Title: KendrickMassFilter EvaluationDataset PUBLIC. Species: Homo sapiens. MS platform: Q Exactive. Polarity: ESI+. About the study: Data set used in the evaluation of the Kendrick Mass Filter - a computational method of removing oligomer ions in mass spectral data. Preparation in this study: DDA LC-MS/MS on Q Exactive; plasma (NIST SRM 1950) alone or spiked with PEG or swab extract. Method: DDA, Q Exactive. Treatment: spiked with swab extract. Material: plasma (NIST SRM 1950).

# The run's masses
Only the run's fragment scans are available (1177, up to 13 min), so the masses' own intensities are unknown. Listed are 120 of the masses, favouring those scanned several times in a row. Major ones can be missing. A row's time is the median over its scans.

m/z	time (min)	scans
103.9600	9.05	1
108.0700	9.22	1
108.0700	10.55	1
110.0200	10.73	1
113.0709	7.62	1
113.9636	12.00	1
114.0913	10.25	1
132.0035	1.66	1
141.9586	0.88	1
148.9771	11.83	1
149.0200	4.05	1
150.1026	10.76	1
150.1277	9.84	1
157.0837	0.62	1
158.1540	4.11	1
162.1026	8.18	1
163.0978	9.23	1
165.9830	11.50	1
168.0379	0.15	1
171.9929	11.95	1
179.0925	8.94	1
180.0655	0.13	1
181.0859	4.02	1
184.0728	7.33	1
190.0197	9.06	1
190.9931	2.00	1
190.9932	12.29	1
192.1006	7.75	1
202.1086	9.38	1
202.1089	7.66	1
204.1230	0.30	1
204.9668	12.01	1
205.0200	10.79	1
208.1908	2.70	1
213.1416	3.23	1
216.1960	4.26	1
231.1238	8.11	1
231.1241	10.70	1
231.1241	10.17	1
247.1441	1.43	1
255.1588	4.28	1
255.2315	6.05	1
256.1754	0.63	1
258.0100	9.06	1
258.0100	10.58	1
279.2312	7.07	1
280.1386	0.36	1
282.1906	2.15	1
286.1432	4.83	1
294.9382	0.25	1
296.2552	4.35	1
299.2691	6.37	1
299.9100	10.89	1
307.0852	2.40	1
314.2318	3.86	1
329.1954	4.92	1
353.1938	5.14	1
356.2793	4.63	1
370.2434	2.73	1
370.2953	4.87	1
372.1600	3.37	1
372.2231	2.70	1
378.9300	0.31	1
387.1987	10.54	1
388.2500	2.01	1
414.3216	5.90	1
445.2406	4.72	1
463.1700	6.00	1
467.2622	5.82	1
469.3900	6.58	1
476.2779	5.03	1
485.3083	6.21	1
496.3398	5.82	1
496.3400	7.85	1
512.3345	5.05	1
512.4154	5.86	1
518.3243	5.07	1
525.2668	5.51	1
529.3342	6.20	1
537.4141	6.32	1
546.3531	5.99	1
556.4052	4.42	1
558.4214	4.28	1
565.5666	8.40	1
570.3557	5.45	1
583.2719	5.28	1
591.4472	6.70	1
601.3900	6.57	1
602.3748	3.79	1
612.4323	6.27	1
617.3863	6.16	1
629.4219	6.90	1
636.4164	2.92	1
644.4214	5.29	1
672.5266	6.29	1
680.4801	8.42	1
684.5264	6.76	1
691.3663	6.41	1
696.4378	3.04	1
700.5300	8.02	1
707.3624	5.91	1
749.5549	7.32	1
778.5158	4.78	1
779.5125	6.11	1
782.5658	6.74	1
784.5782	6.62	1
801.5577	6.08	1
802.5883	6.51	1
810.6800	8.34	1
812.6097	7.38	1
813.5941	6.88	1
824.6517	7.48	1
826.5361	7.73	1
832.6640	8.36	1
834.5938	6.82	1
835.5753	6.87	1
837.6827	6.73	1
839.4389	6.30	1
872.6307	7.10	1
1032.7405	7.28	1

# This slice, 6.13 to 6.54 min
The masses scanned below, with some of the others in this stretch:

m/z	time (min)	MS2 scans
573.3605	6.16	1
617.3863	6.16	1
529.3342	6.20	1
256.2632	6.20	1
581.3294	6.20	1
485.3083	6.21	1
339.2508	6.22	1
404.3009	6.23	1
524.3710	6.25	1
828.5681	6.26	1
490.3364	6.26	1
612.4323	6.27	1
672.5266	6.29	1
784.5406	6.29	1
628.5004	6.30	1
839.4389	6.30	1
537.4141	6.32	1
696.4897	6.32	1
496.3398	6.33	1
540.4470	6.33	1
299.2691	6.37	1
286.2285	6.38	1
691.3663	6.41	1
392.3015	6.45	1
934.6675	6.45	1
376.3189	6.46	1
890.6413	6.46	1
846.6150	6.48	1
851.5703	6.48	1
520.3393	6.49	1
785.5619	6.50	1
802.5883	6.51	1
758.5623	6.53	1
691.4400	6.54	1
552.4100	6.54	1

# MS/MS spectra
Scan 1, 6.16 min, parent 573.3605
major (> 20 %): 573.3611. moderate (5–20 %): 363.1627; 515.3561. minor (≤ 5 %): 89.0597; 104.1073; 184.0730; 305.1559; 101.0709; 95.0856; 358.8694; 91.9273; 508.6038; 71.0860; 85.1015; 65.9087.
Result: Tentative composition C28H54NaO10+. The call may need more than this one scan. (p = 0.61).
Assigned peaks: 573.3611 = C28H54NaO10+ precursor | 515.3561 = C26H52NaO8+ | 363.1627 = C14H28NaO9+ | 95.0856 = C7H11+ | 89.0597 = C4H9O2+ | 85.1015 = C6H13+ | 71.0860 = C5H11+

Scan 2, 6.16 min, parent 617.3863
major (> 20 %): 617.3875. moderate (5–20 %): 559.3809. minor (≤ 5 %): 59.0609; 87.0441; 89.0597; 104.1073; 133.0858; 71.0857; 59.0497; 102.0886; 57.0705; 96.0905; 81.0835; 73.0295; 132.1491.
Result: Ranked ion formulas (unconfirmed): C28H53N6O9+ 0.24. By mass alone: 133.0858 C6H13O3+, 132.1491 C6H18N3+, 104.1073 C5H14NO+, 89.0597 C4H9O2+, 87.0441 C4H7O2+, 71.0857 C5H11+, 59.0609 C2H7N2+, 59.0497 C3H7O+. Often a marker: 133.0858 (polyethylene glycol unit), 104.1073 (choline), 89.0597 (polyethylene glycol unit); isomers are possible.

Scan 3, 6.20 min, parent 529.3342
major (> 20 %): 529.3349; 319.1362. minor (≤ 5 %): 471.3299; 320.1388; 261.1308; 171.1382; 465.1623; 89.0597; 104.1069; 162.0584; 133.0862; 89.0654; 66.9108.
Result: By mass alone: 171.1382 C10H19O2+, 89.0597 C4H9O2+.

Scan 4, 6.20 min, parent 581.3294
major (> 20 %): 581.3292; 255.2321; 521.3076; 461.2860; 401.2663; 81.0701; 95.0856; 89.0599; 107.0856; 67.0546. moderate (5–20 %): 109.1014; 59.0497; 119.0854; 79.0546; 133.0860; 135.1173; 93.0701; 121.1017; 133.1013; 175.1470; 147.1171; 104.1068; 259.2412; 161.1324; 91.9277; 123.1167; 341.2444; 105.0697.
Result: Mass differences fit C2H4O2 to 521.3076, C6H12O6 to 401.2663. By mass alone: 161.1324 C12H17+, 147.1171 C11H15+, 135.1173 C10H15+, 133.1013 C10H13+, 133.0860 C6H13O3+, 123.1167 C9H15+, 121.1017 C9H13+, 119.0854 C9H11+, 109.1014 C8H13+, 107.0856 C8H11+, 105.0697 C8H9+, 104.1068 C5H14NO+, 95.0856 C7H11+, 93.0701 C7H9+, 89.0599 C4H9O2+, 81.0701 C6H9+, 79.0546 C6H7+, 67.0546 C5H7+, 59.0497 C3H7O+. Often a marker: 89.0599 (polyethylene glycol unit); isomers are possible.

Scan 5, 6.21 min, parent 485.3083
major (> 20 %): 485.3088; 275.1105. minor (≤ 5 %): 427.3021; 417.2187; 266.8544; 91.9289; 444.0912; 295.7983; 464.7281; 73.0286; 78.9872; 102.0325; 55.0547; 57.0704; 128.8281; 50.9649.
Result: Ion C24H46NaO8+, likely [M+Na]+ of C24H46O8; structure open. A better scan would help confirm this. (p = 0.85).
Assigned peaks: 485.3088 = C24H46NaO8+ precursor | 427.3021 = C22H44NaO6+ | 275.1105 = C10H20NaO7+ | 73.0286 = C3H5O2+ | 57.0704 = C4H9+ | 55.0547 = C4H7+
Ranked candidates for C24H46O8 [M+Na]+: CCCCCCCCCCCCCC(=O)OCCOCCOCCOCCOCC(=O)O (in silico): 0.17 | none of these: 0.83

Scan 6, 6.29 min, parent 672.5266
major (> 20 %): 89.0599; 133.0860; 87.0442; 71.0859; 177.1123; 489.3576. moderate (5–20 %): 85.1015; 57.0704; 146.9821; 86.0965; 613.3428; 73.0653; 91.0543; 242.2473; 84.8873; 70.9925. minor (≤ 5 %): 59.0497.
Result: [M+NH4]+ of C34H70O11; a weak lead is CCCCCCCCCCCCCCOCCOCCOCCOCCOCCOCCOCCOCCOCCOCCO or something close to it. (p = 0.57). Likely class: Organooxygen compounds.
Assigned peaks: 242.2473 = C15H32NO+ | 177.1123 = C8H17O4+ | 133.0860 = C6H13O3+ | 91.0543 = C7H7+ | 89.0599 = C4H9O2+ | 87.0442 = C4H7O2+ | 85.1015 = C6H13+ | 73.0653 = C4H9O+ | 71.0859 = C5H11+ | 59.0497 = C3H7O+ | 57.0704 = C4H9+

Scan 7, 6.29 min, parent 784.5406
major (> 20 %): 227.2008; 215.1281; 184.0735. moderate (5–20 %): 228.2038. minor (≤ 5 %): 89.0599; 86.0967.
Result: Ion C39H78NO14+, likely [M+NH4]+ of C39H74O14; structure open. (p = 0.90).
Assigned peaks: 227.2008 = C14H27O2+ | 215.1281 = C11H19O4+ | 89.0599 = C4H9O2+

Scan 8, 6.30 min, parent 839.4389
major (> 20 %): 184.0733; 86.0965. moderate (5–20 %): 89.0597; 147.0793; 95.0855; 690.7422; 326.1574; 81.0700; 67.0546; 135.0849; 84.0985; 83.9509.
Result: By mass alone: 95.0855 C7H11+, 89.0597 C4H9O2+, 86.0965 C5H12N+, 81.0700 C6H9+, 67.0546 C5H7+.

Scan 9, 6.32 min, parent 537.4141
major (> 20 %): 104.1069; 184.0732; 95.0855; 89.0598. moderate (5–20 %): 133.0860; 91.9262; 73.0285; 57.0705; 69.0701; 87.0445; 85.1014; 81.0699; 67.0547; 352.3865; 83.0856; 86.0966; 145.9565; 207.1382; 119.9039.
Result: By mass alone: 133.0860 C6H13O3+, 104.1069 C5H14NO+, 95.0855 C7H11+, 89.0598 C4H9O2+, 87.0445 C4H7O2+, 86.0966 C5H12N+, 85.1014 C6H13+, 83.0856 C6H11+, 81.0699 C6H9+, 73.0285 C3H5O2+, 69.0701 C5H9+, 67.0547 C5H7+. Often a marker: 133.0860 (polyethylene glycol unit), 104.1069 (choline), 89.0598 (polyethylene glycol unit); isomers are possible.

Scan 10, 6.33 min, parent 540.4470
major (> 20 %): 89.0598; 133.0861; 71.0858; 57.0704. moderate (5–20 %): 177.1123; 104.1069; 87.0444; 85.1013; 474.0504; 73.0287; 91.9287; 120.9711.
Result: [M+NH4]+ of C28H58O8; a weak lead is CCCCCCCCCCCCCCOCCOCCOCCOCCOCCOCCOCCO or something close to it. (p = 0.60). Likely class: Organooxygen compounds.
Assigned peaks: 87.0444 = C4H7O2+ | 85.1013 = C6H13+ | 73.0287 = C3H5O2+ | 71.0858 = C5H11+ | 57.0704 = C4H9+

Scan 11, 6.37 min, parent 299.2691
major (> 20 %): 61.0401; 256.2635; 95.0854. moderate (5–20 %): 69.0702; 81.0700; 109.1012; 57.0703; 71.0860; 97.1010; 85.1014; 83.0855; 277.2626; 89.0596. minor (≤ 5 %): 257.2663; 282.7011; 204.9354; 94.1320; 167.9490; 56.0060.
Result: Ion C17H35N2O2+, likely [M+H]+ of C17H34N2O2; structure open. (p = 0.90).
Assigned peaks: 256.2635 = C16H34NO+ | 109.1012 = C8H13+ | 97.1010 = C7H13+ | 95.0854 = C7H11+ | 85.1014 = C6H13+ | 83.0855 = C6H11+ | 81.0700 = C6H9+ | 71.0860 = C5H11+ | 69.0702 = C5H9+ | 57.0703 = C4H9+
Ranked candidates for C17H34N2O2 [M+H]+: N-carbamoylhexadecanamide, CCCCCCCCCCCCCCCC(=O)NC(N)=O: 0.27 | none of these: 0.73

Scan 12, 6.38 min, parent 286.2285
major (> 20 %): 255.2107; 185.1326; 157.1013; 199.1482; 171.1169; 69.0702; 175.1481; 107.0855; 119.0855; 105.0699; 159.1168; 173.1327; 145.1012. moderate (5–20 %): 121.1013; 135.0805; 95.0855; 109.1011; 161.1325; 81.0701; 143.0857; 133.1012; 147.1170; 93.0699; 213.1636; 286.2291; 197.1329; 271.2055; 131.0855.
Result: By mass alone: 173.1327 C13H17+, 171.1169 C13H15+, 161.1325 C12H17+, 159.1168 C12H15+, 157.1013 C12H13+, 147.1170 C11H15+, 145.1012 C11H13+, 143.0857 C11H11+, 133.1012 C10H13+, 131.0855 C10H11+, 121.1013 C9H13+, 119.0855 C9H11+, 109.1011 C8H13+, 107.0855 C8H11+, 105.0699 C8H9+, 95.0855 C7H11+, 93.0699 C7H9+, 81.0701 C6H9+, 69.0702 C5H9+.

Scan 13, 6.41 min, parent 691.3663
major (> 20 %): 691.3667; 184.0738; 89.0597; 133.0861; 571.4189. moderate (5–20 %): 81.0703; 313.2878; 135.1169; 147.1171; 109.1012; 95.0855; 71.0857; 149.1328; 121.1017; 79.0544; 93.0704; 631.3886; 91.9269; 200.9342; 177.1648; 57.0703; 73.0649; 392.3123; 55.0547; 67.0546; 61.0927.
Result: Ranked ion formulas (unconfirmed): C35H56NaO12+ 0.22. By mass alone: 149.1328 C11H17+, 147.1171 C11H15+, 135.1169 C10H15+, 133.0861 C6H13O3+, 121.1017 C9H13+, 109.1012 C8H13+, 95.0855 C7H11+, 93.0704 C7H9+, 89.0597 C4H9O2+, 81.0703 C6H9+, 79.0544 C6H7+, 73.0649 C4H9O+, 71.0857 C5H11+, 67.0546 C5H7+, 57.0703 C4H9+, 55.0547 C4H7+. Often a marker: 133.0861 (polyethylene glycol unit), 89.0597 (polyethylene glycol unit); isomers are possible.

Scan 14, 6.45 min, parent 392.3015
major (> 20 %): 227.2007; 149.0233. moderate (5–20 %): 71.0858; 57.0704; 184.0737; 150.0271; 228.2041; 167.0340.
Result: By mass alone: 71.0858 C5H11+, 57.0704 C4H9+.

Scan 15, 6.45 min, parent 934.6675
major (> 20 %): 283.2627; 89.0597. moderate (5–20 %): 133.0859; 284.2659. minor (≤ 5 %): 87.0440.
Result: [M+NH4]+ of C46H92O17; probably CCCCCCCCCCCCCCCC(=O)OCCOCCOCCOCCOCCOCCOCCOCCOCCOCCOCCOCCOCCOCCOCCO or a near isomer. (p = 0.71). Likely class: Fatty Acyls.
Assigned peaks: 283.2627 = C18H35O2+ | 133.0859 = C6H13O3+ | 89.0597 = C4H9O2+

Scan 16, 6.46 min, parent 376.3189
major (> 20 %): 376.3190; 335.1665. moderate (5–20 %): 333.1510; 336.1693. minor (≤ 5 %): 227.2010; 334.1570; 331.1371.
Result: Composition C22H43NNaO2+; not identified further. This ion alone may not settle the call.

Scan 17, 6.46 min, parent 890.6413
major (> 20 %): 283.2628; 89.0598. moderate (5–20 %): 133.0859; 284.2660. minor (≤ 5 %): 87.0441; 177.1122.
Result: [M+NH4]+ of C44H88O16; probably CCCCCCCCCCCCCCCC(=O)OCCOCCOCCOCCOCCOCCOCCOCCOCCOCCOCCOCCOCCOCCO or a near isomer. (p = 0.73).
Assigned peaks: 283.2628 = C18H35O2+ | 133.0859 = C6H13O3+ | 89.0598 = C4H9O2+

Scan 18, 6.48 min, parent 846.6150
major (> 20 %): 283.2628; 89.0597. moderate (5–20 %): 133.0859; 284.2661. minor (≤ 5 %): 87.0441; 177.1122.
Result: [M+NH4]+ of C42H84O15; probably CCCCCCCCCCCCCCCC(=O)OCCOCCOCCOCCOCCOCCOCCOCCOCCOCCOCCOCCOCCO or a near isomer. (p = 0.74). Likely class: Fatty Acyls.
Assigned peaks: 283.2628 = C18H35O2+ | 133.0859 = C6H13O3+ | 89.0597 = C4H9O2+

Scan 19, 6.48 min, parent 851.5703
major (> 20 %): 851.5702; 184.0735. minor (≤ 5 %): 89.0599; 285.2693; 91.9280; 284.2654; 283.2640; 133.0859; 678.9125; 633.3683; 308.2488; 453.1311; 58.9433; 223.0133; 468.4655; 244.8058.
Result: Appears at about the same time as scan 18, and the two masses fit one molecule, C42H84O15, as [M+NH4]+ there and [M+Na]+ here. Without that clue: By mass alone: 133.0859 C6H13O3+, 89.0599 C4H9O2+. Often a marker: 89.0599 (polyethylene glycol unit); isomers are possible.

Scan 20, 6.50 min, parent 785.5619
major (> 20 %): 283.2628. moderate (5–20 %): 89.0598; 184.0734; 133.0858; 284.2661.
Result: [M+H]+ of C40H80O14; probably CCCCCCCCCCCCCCCC(=O)OCCOCCOCCOCCOCCOCCOCCOCCOCCOCCOCCOCCO or a near isomer. (p = 0.72).
Assigned peaks: 283.2628 = C18H35O2+ | 133.0858 = C6H13O3+ | 89.0598 = C4H9O2+

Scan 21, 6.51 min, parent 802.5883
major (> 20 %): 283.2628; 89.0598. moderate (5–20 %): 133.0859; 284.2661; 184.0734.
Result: Comes out with scan 20, and the two masses fit one molecule, C40H80O14, as [M+H]+ there and [M+NH4]+ here. [M+NH4]+ of C40H80O14; probably CCCCCCCCCCCCCCCC(=O)OCCOCCOCCOCCOCCOCCOCCOCCOCCOCCOCCOCCO or a near isomer. (p = 0.72). Likely class: Fatty Acyls.
Assigned peaks: 283.2628 = C18H35O2+ | 133.0859 = C6H13O3+ | 89.0598 = C4H9O2+

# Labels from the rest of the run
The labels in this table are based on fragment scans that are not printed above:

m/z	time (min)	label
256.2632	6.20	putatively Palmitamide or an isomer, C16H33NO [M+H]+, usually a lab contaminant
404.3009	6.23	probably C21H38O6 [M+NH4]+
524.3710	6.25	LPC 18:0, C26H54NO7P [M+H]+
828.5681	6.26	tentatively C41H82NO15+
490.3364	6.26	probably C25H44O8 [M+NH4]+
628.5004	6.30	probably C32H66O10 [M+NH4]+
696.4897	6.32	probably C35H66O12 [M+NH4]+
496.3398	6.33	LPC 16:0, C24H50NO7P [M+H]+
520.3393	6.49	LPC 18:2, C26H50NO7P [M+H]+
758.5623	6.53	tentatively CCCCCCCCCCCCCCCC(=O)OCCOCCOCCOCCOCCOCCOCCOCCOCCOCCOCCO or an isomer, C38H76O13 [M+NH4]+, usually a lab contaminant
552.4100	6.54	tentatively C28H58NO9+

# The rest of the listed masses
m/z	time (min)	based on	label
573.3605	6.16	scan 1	tentatively C28H54NaO10+
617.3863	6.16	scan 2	unlabelled
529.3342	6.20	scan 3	unlabelled
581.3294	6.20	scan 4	unlabelled
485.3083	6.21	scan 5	probably C24H46O8 [M+Na]+
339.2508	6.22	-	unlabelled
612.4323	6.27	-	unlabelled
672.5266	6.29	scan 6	tentatively CCCCCCCCCCCCCCOCCOCCOCCOCCOCCOCCOCCOCCOCCOCCO or an isomer, C34H70O11 [M+NH4]+, usually a lab contaminant
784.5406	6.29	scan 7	probably C39H74O14 [M+NH4]+
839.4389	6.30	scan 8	unlabelled
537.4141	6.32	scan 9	unlabelled
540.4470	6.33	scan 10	tentatively CCCCCCCCCCCCCCOCCOCCOCCOCCOCCOCCOCCO or an isomer, C28H58O8 [M+NH4]+, usually a lab contaminant
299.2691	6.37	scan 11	probably C17H34N2O2 [M+H]+
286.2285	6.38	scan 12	unlabelled
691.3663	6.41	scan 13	unlabelled
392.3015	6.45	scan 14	unlabelled
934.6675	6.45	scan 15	likely CCCCCCCCCCCCCCCC(=O)OCCOCCOCCOCCOCCOCCOCCOCCOCCOCCOCCOCCOCCOCCOCCO or an isomer, C46H92O17 [M+NH4]+, usually a lab contaminant
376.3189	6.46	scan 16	probably C22H43NNaO2+
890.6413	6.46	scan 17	likely CCCCCCCCCCCCCCCC(=O)OCCOCCOCCOCCOCCOCCOCCOCCOCCOCCOCCOCCOCCOCCO or an isomer, C44H88O16 [M+NH4]+, usually a lab contaminant
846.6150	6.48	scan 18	likely CCCCCCCCCCCCCCCC(=O)OCCOCCOCCOCCOCCOCCOCCOCCOCCOCCOCCOCCOCCO or an isomer, C42H84O15 [M+NH4]+, usually a lab contaminant
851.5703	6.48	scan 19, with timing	probably [M+Na]+ of the molecule that gives 846.6150 (C42H84O15), usually a lab contaminant
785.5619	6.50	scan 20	likely CCCCCCCCCCCCCCCC(=O)OCCOCCOCCOCCOCCOCCOCCOCCOCCOCCOCCOCCO or an isomer, C40H80O14 [M+H]+, usually a lab contaminant
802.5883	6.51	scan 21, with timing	probably [M+NH4]+ of the molecule that gives 785.5619 (C40H80O14), usually a lab contaminant
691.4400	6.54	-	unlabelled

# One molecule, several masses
- At 6.48 min, 2 masses probably come from one molecule, likely CCCCCCCCCCCCCCCC(=O)OCCOCCOCCOCCOCCOCCOCCOCCOCCOCCOCCOCCOCCO or an isomer (C42H84O15), usually a lab contaminant: 846.6150 [M+NH4]+ and 851.5703 [M+Na]+.
- At 6.50 min, 2 masses probably come from one molecule, likely CCCCCCCCCCCCCCCC(=O)OCCOCCOCCOCCOCCOCCOCCOCCOCCOCCOCCOCCO or an isomer (C40H80O14), usually a lab contaminant: 785.5619 [M+H]+ and 802.5883 [M+NH4]+.